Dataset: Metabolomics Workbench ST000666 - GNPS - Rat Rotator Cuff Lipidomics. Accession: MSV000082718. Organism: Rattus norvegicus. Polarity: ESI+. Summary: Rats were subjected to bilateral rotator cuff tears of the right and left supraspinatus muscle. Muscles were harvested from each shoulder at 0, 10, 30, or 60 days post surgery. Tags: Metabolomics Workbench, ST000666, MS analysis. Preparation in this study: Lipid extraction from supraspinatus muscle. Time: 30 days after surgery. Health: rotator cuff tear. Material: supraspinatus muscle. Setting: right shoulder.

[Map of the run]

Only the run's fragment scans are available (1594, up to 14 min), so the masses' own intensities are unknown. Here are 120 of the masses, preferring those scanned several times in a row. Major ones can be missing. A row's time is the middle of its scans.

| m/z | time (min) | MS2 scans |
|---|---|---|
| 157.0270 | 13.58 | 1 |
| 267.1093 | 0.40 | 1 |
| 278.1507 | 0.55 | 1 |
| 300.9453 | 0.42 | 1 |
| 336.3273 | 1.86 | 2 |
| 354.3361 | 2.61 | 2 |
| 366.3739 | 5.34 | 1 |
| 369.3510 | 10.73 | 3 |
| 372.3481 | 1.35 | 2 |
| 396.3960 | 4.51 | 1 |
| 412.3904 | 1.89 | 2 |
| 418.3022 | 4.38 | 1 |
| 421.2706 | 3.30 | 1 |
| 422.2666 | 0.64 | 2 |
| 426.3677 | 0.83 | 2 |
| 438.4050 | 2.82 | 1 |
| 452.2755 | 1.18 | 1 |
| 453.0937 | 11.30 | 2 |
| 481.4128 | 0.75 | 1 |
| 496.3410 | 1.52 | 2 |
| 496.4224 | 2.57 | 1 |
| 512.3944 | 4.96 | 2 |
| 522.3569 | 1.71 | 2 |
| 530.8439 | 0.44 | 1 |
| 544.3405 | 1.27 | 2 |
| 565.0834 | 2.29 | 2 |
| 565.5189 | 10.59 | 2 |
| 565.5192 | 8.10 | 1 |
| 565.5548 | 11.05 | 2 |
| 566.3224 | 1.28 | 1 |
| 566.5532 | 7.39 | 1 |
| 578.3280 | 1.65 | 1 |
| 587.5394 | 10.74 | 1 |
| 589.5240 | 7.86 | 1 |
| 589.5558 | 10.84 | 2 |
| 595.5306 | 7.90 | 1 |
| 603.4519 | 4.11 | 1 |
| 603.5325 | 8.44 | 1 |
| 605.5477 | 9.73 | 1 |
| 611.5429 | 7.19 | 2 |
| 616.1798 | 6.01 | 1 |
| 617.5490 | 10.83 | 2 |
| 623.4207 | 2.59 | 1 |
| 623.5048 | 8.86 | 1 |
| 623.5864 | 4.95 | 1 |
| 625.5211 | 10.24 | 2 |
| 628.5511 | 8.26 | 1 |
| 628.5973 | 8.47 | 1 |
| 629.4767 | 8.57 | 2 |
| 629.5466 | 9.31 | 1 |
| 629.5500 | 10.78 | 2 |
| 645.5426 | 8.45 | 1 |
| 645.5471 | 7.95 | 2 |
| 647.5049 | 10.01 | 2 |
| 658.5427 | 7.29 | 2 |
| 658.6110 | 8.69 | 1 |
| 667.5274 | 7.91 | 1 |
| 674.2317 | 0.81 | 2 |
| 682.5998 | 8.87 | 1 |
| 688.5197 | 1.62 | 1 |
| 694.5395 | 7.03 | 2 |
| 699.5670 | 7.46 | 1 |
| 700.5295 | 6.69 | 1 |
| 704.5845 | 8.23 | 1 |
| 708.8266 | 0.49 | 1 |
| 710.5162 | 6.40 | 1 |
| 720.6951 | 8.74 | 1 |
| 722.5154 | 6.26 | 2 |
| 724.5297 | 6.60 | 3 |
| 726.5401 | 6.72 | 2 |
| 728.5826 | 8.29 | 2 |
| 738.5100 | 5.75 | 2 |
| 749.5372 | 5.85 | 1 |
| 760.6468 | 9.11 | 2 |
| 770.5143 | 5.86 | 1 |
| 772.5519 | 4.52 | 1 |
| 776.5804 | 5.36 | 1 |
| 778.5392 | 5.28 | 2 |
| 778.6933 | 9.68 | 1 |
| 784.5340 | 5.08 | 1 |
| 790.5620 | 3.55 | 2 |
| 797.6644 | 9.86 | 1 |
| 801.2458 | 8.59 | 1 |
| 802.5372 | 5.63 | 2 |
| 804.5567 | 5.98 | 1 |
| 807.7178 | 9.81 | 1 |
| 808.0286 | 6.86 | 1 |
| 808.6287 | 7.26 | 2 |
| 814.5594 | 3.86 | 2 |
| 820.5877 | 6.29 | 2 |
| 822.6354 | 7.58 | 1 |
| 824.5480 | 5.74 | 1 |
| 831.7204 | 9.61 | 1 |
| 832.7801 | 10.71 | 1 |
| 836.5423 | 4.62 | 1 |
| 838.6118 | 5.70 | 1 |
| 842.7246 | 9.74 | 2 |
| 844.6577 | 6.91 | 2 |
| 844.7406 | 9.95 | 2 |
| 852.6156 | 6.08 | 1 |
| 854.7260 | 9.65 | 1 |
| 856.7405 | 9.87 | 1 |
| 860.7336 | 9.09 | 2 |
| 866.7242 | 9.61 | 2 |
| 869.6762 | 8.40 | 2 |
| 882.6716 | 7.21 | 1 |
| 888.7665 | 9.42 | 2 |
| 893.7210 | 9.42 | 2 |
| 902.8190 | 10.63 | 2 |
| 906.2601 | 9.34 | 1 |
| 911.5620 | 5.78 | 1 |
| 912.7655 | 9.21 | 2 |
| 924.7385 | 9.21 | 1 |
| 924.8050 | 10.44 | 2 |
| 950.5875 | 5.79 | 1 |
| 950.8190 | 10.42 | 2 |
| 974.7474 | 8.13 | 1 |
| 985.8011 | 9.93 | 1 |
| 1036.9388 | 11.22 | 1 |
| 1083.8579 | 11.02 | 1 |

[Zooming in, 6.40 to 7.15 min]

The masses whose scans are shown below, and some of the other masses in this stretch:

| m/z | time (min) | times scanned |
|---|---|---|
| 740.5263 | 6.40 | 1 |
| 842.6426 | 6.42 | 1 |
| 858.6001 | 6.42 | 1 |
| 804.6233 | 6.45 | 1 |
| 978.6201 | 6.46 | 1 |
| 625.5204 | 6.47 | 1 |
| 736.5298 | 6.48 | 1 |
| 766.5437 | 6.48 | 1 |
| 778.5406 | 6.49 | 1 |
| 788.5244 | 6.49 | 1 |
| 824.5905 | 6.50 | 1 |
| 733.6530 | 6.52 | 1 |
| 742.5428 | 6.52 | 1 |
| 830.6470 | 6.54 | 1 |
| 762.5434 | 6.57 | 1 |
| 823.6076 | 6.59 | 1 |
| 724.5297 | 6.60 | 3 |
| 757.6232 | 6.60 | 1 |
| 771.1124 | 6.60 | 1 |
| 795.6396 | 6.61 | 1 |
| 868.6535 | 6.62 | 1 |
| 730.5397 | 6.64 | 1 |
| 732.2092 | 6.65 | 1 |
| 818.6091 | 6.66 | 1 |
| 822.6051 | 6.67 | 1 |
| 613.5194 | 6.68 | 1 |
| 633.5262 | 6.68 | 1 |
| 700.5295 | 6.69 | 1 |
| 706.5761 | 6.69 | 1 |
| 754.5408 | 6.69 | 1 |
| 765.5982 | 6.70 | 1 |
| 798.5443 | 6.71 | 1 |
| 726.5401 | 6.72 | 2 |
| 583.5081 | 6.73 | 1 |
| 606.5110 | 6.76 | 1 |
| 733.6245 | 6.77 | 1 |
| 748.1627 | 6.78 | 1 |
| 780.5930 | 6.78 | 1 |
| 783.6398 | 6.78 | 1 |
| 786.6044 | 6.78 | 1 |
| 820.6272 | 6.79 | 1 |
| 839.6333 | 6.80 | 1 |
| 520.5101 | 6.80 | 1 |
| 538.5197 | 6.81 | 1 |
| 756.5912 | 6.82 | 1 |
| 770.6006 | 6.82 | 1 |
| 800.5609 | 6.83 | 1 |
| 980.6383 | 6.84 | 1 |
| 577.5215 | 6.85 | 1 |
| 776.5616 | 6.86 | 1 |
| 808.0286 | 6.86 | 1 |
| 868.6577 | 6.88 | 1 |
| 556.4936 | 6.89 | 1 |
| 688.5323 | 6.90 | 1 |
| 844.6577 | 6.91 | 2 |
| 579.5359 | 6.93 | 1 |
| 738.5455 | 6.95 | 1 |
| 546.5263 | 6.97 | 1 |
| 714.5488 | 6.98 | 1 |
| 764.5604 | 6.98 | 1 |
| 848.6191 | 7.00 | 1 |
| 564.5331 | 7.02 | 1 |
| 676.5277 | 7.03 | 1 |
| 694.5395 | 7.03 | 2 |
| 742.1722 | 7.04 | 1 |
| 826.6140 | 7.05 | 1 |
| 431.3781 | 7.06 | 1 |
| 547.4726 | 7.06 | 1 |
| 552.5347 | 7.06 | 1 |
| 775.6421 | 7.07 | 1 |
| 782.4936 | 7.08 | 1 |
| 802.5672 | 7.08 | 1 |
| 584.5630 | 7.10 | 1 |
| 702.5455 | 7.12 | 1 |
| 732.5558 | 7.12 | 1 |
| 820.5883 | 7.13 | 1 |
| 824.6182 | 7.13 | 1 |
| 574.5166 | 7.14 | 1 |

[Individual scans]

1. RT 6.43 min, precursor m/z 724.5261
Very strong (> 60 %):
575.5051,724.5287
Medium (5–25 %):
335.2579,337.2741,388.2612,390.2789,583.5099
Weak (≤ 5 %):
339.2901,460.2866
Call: C41H75NO7P+; most likely C41H74NO7P as [M+H]+. No structure assigned. Class: Glycerophospholipids.
Peak formulas, by exact mass:
724.5287: C41H75NO7P+ precursor
583.5099: C39H67O3+ (loss of C2H8NO4P)
575.5051: C37H67O4+ (loss of C4H8NO3P)
388.2612: C20H39NO4P+
337.2741: C21H37O3+
335.2579: C21H35O3+

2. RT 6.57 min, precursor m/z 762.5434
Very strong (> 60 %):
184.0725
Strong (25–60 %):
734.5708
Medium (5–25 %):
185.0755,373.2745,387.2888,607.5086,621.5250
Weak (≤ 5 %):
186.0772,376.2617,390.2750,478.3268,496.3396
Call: Tentative composition C44H77NO7P+. Class: Glycerophospholipids.
Peak formulas, by exact mass:
621.5250: C42H69O3+ (loss of C2H8NO4P)
387.2888: C25H39O3+
373.2745: C24H37O3+
184.0725: C5H15NO4P+

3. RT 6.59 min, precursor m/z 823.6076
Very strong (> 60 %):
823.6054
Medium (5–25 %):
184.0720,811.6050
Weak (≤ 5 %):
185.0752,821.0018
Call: Tentative composition C47H85NO8P+. The selected precursor is its M+1 isotope peak.

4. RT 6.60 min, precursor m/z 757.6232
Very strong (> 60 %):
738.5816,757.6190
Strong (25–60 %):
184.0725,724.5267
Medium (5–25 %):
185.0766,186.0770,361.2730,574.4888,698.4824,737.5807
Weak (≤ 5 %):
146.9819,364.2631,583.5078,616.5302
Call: Ion formula C43H86N2O6P+; adduct and structure open. This scan alone may not settle the call.

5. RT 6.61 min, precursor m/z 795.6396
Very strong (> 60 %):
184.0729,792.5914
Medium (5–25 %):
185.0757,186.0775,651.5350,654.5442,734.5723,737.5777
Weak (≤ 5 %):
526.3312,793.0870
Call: Tentatively the lipid SM 41:4;O2 (C46H87N2O6P, [M+H]+).

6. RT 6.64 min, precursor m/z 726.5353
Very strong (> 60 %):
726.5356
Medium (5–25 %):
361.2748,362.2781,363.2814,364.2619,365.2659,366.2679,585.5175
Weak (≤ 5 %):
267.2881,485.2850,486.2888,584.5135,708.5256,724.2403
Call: Tentative composition C41H75NO7P+. The selected precursor is its M+2 isotope peak.

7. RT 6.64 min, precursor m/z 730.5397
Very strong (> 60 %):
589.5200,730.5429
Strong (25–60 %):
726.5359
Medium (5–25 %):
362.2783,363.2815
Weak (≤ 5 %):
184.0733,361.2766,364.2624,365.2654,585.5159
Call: phosphatidylethanolamine; PE 35:2; C40H76NO8P; [M+H]+.
Peak formulas, by exact mass:
730.5429: C40H77NO8P+ precursor
589.5200: C38H69O4+ (loss of C2H8NO4P)

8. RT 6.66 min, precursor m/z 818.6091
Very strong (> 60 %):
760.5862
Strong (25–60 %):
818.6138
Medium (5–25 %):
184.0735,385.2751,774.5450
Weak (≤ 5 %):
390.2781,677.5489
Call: Tentative composition C48H85NO7P+. Some main peaks are unassigned, so the spectrum may be mixed.

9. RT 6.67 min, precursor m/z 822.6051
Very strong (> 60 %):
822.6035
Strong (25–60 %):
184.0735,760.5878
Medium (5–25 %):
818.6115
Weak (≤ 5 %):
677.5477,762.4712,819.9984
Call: Tentative composition C47H85NO8P+.

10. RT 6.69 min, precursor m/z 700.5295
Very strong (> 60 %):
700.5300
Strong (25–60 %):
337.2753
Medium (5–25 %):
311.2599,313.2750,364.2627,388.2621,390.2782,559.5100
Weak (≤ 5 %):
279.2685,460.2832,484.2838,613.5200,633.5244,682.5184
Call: Tentatively the lipid PE O-34:3 (C39H74NO7P, [M+H]+).
Peak formulas, by exact mass:
700.5300: C39H75NO7P+ precursor
682.5184: C39H73NO6P+ (loss of H2O)
633.5244: C36H74O6P+ (loss of C3HNO)
559.5100: C37H67O3+ (loss of C2H8NO4P)
460.2832: C23H43NO6P+
390.2782: C20H41NO4P+
388.2621: C20H39NO4P+
337.2753: C21H37O3+
313.2750: C19H37O3+
311.2599: C19H35O3+

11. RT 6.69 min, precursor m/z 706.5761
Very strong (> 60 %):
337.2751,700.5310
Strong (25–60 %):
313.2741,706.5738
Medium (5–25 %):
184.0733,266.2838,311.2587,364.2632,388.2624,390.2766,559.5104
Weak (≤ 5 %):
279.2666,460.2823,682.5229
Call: Tentative composition C39H81NO7P+. Class: Glycerophospholipids.
Peak formulas, by exact mass:
706.5738: C39H81NO7P+ precursor
559.5104: C37H67O3+
390.2766: C20H41NO4P+
337.2751: C21H37O3+
313.2741: C19H37O3+
311.2587: C19H35O3+
266.2838: C18H36N+
184.0733: C5H15NO4P+

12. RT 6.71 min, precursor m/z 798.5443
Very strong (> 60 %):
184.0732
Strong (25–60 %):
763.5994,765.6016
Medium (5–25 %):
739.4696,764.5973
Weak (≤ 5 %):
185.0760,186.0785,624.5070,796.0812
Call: Tentative composition C47H77NO7P+.

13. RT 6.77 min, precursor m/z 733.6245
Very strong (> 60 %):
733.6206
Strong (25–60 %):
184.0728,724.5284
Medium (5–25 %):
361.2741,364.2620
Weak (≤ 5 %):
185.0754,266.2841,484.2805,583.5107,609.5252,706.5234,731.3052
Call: sphingomyelin; SM 36:0;O2; C41H85N2O6P; [M+H]+.
Peak formulas, by exact mass:
733.6206: C41H86N2O6P+ precursor
609.5252: C34H74O6P+ (loss of C7H12N2)
361.2741: C23H37O3+
184.0728: C5H15NO4P+

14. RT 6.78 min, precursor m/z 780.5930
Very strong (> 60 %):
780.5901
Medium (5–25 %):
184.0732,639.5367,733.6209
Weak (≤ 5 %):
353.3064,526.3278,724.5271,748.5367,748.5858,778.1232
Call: Tentative composition C45H83NO7P+. Class: Glycerophospholipids.
Peak formulas, by exact mass:
780.5901: C45H83NO7P+ precursor
724.5271: C41H75NO7P+ (loss of C4H8)
184.0732: C5H15NO4P+

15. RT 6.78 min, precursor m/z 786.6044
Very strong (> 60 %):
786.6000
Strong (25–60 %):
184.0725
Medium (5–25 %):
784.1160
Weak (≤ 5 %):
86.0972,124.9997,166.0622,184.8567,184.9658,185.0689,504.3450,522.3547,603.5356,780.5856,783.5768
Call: [M+H]+ of PC 36:2, C44H84NO8P (rule-based lipid annotation). Sum composition; the individual chains are not resolved.
Peak formulas, by exact mass:
786.6000: C44H85NO8P+ precursor
522.3547: C26H53NO7P+
504.3450: C26H51NO6P+
184.0725: C5H15NO4P+

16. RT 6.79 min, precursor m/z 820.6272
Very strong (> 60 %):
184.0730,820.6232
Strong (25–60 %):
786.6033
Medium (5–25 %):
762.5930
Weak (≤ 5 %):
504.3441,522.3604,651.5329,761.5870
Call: Lipid: PC O-40:6 (C48H86NO7P, [M+H]+).
Peak formulas, by exact mass:
820.6232: C48H87NO7P+ precursor
762.5930: C46H83O6P+•
184.0730: C5H15NO4P+

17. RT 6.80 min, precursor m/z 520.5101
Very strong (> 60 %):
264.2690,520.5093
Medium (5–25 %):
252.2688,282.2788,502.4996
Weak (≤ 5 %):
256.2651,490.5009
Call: Ion formula C34H66NO2+; adduct and structure open. Class: Sphingolipids.
Peak formulas, by exact mass:
520.5093: C34H66NO2+ precursor
502.4996: C34H64NO+ (loss of H2O)
282.2788: C18H36NO+
264.2690: C18H34N+
252.2688: C17H34N+

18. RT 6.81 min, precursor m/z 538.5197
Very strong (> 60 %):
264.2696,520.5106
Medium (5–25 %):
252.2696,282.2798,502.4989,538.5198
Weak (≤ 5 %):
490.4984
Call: Cer 18:1;O2/16:0, C34H67NO3, [M+H]+; ceramide by its class-specific fragments. Double-bond positions are not determined.
Peak formulas, by exact mass:
538.5198: C34H68NO3+ precursor
520.5106: C34H66NO2+ (loss of H2O)
502.4989: C34H64NO+ (loss of 2 H2O)
282.2798: C18H36NO+
264.2696: C18H34N+
252.2696: C17H34N+

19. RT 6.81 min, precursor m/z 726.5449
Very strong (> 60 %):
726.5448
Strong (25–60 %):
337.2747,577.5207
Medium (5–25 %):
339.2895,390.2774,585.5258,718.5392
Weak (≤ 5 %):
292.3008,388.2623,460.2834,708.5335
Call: C41H77NO7P+; most likely C41H76NO7P as [M+H]+. No structure assigned. Class: Glycerophospholipids.
Peak formulas, by exact mass:
726.5448: C41H77NO7P+ precursor
585.5258: C39H69O3+ (loss of C2H8NO4P)
577.5207: C37H69O4+ (loss of C4H8NO3P)
460.2834: C23H43NO6P+
339.2895: C21H39O3+
337.2747: C21H37O3+

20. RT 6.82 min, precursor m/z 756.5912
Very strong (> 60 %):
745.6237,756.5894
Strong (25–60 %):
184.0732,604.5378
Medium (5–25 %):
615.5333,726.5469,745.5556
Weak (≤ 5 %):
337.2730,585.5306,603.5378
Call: Tentative composition C43H83NO7P+.
Peak formulas, by exact mass:
756.5894: C43H83NO7P+ precursor
726.5469: C41H77NO7P+ (loss of C2H6)
615.5333: C40H71O4+
184.0732: C5H15NO4P+

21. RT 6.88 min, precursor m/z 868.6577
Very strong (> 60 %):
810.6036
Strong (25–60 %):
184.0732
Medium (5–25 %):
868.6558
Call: Tentative composition C48H91N3O8P+. Another ion of the same compound would help confirm this.
Peak formulas, by exact mass:
868.6558: C48H91N3O8P+ precursor
810.6036: C46H85NO8P+ (loss of C2H6N2)
184.0732: C5H15NO4P+

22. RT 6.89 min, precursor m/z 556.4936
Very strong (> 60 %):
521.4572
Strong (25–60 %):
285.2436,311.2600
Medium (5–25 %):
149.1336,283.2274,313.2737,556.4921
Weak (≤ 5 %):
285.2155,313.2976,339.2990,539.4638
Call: Level 3: DG 30:1 | C33H62O5 | [M+NH4]+. Sum composition; the individual chains are not resolved.
Peak formulas, by exact mass:
556.4921: C33H66NO5+ precursor
521.4572: C33H61O4+ (loss of H2O + NH3)
313.2737: C19H37O3+
311.2600: C19H35O3+
285.2436: C17H33O3+
283.2274: C17H31O3+

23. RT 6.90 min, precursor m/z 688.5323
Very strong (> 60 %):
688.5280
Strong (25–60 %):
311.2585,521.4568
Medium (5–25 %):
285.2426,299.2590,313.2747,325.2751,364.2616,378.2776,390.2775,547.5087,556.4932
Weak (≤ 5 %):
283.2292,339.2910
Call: C38H75NO7P+; most likely C38H74NO7P as [M+H]+. No structure assigned. Class: Glycerophospholipids.
Peak formulas, by exact mass:
688.5280: C38H75NO7P+ precursor
547.5087: C36H67O3+ (loss of C2H8NO4P)
521.4568: C33H61O4+ (loss of C5H14NO3P)
390.2775: C20H41NO4P+
364.2616: C18H39NO4P+
339.2910: C21H39O3+
325.2751: C20H37O3+
313.2747: C19H37O3+
311.2585: C19H35O3+
299.2590: C18H35O3+
285.2426: C17H33O3+
283.2292: C20H29N+•

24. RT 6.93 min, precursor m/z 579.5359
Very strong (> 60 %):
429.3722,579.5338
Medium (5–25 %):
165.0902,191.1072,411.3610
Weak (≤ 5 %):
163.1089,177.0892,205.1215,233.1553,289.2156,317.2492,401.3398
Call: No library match. Tentative formulas, best first: C37H71O4+, score 0.30.

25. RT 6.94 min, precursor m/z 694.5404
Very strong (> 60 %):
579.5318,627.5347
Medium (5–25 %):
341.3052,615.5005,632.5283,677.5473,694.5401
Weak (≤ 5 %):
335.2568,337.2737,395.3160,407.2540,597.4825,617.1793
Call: Tentative composition C37H77NO8P+.

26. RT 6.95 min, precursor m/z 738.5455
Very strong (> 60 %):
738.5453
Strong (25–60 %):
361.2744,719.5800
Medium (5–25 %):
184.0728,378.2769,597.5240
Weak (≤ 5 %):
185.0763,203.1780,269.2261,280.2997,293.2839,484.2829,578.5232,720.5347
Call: Ion formula C42H77NO7P+; adduct and structure open. Class: Glycerophospholipids.
Peak formulas, by exact mass:
738.5453: C42H77NO7P+ precursor
720.5347: C42H75NO6P+ (loss of H2O)
597.5240: C40H69O3+ (loss of C2H8NO4P)
484.2829: C25H43NO6P+
378.2769: C19H41NO4P+
361.2744: C23H37O3+
280.2997: C19H38N+
184.0728: C5H15NO4P+

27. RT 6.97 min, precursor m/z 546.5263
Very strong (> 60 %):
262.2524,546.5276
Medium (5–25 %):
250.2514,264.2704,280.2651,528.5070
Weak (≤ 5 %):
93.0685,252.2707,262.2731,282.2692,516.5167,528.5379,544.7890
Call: Tentatively the lipid Cer 36:2;O2 (C36H69NO3, [M+H-H2O]+). Another ion of the same compound would help confirm this.
Peak formulas, by exact mass:
546.5276: C36H68NO2+ precursor
516.5167: C35H66NO+ (loss of CH2O)
280.2651: C18H34NO+
262.2524: C18H32N+

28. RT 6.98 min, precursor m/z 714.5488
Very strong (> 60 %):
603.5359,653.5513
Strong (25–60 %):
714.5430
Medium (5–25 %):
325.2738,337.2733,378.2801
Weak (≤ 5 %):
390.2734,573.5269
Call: Tentative composition C40H77NO7P+. This scan alone may not settle the call.
Peak formulas, by exact mass:
714.5430: C40H77NO7P+ precursor
603.5359: C39H71O4+ (loss of CH6NO3P)
573.5269: C38H69O3+ (loss of C2H8NO4P)
378.2801: C26H36NO+
337.2733: C21H37O3+
325.2738: C20H37O3+

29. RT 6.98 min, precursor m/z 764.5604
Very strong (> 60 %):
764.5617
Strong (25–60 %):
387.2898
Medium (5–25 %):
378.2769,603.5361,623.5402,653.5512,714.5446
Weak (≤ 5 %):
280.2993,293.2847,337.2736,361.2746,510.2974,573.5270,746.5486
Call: Tentative composition C44H79NO7P+.
Peak formulas, by exact mass:
764.5617: C44H79NO7P+ precursor
714.5446: C40H77NO7P+ (loss of C4H2)
653.5512: C43H73O4+ (loss of CH6NO3P)
623.5402: C42H71O3+ (loss of C2H8NO4P)
603.5361: C39H71O4+ (loss of C5H8NO3P)
510.2974: C27H45NO6P+
387.2898: C25H39O3+
378.2769: C19H41NO4P+
337.2736: C21H37O3+

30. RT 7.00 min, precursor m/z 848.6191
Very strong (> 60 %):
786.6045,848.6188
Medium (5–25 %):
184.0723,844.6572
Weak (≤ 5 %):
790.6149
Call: Tentative composition C49H87NO8P+.

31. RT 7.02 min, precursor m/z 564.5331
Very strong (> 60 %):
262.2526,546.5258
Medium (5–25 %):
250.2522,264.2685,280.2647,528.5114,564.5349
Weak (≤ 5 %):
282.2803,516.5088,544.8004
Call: Appears at about the same time as scan 27, and the two masses fit one molecule, C36H69NO3, as [M+H-H2O]+ there and [M+H]+ here. Tentatively the lipid Cer 36:2;O2 (C36H69NO3, [M+H]+).
Peak formulas, by exact mass:
564.5349: C36H70NO3+ precursor
546.5258: C36H68NO2+ (loss of H2O)
528.5114: C36H66NO+ (loss of 2 H2O)
280.2647: C18H34NO+
264.2685: C18H34N+
262.2526: C18H32N+
250.2522: C17H32N+

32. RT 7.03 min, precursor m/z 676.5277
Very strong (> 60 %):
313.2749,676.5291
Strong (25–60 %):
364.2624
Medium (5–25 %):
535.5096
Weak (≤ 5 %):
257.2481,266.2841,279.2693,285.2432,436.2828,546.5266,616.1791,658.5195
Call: Tentative: PE O-32:1 (C37H74NO7P, [M+H]+). Sum composition; the individual chains are not resolved. Compound class: ether phosphatidylethanolamine.
Peak formulas, by exact mass:
676.5291: C37H75NO7P+ precursor
313.2749: C19H37O3+
285.2432: C17H33O3+
266.2841: C18H36N+
257.2481: C16H33O2+

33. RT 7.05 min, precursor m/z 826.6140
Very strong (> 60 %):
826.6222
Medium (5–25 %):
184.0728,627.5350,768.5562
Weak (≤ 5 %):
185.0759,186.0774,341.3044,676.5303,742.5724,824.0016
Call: Tentative composition C47H87NO8P+.

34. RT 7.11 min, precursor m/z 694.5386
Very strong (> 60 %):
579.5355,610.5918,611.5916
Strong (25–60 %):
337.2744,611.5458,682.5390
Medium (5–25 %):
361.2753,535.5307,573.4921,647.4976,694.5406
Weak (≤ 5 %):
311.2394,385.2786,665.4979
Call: Tentative composition C37H77NO8P+.

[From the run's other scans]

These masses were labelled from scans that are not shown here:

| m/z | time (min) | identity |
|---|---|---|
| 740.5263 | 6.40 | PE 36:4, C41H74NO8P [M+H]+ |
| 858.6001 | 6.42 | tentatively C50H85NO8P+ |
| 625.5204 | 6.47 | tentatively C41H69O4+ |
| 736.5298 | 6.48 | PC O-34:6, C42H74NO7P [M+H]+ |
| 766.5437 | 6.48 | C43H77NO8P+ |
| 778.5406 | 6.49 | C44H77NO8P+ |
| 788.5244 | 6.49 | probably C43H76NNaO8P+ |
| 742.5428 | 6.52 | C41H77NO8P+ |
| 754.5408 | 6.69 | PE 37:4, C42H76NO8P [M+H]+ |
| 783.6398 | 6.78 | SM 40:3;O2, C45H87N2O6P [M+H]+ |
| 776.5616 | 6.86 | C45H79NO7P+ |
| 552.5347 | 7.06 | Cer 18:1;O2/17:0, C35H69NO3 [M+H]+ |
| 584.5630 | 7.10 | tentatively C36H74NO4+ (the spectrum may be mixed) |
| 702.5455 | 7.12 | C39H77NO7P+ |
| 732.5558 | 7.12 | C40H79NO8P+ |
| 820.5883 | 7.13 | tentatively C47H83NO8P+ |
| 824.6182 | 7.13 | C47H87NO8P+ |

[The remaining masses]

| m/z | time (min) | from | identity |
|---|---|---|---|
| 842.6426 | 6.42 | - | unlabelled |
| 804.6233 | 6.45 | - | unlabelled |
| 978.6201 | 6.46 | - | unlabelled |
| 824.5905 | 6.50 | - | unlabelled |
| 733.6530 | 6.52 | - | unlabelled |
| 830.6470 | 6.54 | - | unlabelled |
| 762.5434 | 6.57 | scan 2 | tentatively C44H77NO7P+ |
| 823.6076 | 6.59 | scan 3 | perhaps an isotope peak of C47H85NO8P+ |
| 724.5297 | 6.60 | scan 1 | probably C41H74NO7P [M+H]+ |
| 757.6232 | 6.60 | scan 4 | probably C43H86N2O6P+ |
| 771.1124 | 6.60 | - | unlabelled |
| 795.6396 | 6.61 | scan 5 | tentatively SM 41:4;O2, C46H87N2O6P [M+H]+ |
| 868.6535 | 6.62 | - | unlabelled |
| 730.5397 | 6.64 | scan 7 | PE 35:2, C40H76NO8P [M+H]+ |
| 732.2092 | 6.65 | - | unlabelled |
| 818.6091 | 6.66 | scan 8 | tentatively C48H85NO7P+ (the spectrum may be mixed) |
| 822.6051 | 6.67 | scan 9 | tentatively C47H85NO8P+ |
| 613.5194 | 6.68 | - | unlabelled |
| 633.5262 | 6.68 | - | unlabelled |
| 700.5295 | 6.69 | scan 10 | tentatively PE O-34:3, C39H74NO7P [M+H]+ |
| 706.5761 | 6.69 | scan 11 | tentatively C39H81NO7P+ |
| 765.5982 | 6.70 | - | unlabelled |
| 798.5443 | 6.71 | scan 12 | tentatively C47H77NO7P+ |
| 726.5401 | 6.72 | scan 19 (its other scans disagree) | probably C41H76NO7P [M+H]+ |
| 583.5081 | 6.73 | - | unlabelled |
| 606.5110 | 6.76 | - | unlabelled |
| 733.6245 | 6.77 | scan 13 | SM 36:0;O2, C41H85N2O6P [M+H]+ |
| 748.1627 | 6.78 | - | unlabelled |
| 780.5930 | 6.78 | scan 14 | tentatively C45H83NO7P+ |
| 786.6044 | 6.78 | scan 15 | PC 36:2, C44H84NO8P [M+H]+ |
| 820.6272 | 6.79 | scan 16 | PC O-40:6, C48H86NO7P [M+H]+ |
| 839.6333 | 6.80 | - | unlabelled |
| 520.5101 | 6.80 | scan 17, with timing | probably [M+H-H2O]+ of the molecule that gives 538.5197 (Cer 18:1;O2/16:0) |
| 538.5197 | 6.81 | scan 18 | Cer 18:1;O2/16:0, C34H67NO3 [M+H]+ |
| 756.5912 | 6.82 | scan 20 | tentatively C43H83NO7P+ |
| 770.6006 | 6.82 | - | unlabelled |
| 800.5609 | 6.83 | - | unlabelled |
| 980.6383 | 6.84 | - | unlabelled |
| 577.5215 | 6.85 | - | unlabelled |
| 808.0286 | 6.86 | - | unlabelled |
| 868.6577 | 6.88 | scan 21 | tentatively C48H91N3O8P+ |
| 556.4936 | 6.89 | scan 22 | DG 30:1, C33H62O5 [M+NH4]+ |
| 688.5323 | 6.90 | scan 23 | probably C38H74NO7P [M+H]+ |
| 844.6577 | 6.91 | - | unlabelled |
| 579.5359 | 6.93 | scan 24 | unlabelled |
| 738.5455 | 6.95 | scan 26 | C42H77NO7P+ |
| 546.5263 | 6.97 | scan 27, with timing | probably [M+H-H2O]+ of the molecule that gives 564.5331 (tentatively Cer 36:2;O2) |
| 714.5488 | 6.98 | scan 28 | tentatively C40H77NO7P+ |
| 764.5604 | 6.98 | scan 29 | tentatively C44H79NO7P+ |
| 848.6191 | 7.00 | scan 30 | tentatively C49H87NO8P+ |
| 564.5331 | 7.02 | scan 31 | tentatively Cer 36:2;O2, C36H69NO3 [M+H]+ |
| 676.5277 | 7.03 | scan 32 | tentatively PE O-32:1 or an isomer, C37H74NO7P [M+H]+ |
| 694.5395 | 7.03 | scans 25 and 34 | tentatively C37H77NO8P+ |
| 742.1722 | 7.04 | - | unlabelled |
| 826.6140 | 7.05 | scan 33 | perhaps an isotope peak of C47H87NO8P+ |
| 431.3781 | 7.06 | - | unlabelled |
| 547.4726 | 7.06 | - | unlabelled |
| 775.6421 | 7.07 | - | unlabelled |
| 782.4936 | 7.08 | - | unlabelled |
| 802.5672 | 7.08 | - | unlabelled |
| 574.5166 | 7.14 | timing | probably [M+Na]+ of the molecule that gives 552.5347 (Cer 18:1;O2/17:0) |

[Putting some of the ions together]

- At 6.81 min, 2 masses probably come from one molecule, Cer 18:1;O2/16:0 (C34H67NO3): 538.5197 [M+H]+ and 520.5101 [M+H-H2O]+.
- At 7.02 min, 2 masses probably come from one molecule, tentatively Cer 36:2;O2 (C36H69NO3): 564.5331 [M+H]+ and 546.5263 [M+H-H2O]+.
- At 7.06 min, 2 masses probably come from one molecule, Cer 18:1;O2/17:0 (C35H69NO3): 552.5347 [M+H]+ and 574.5166 [M+Na]+.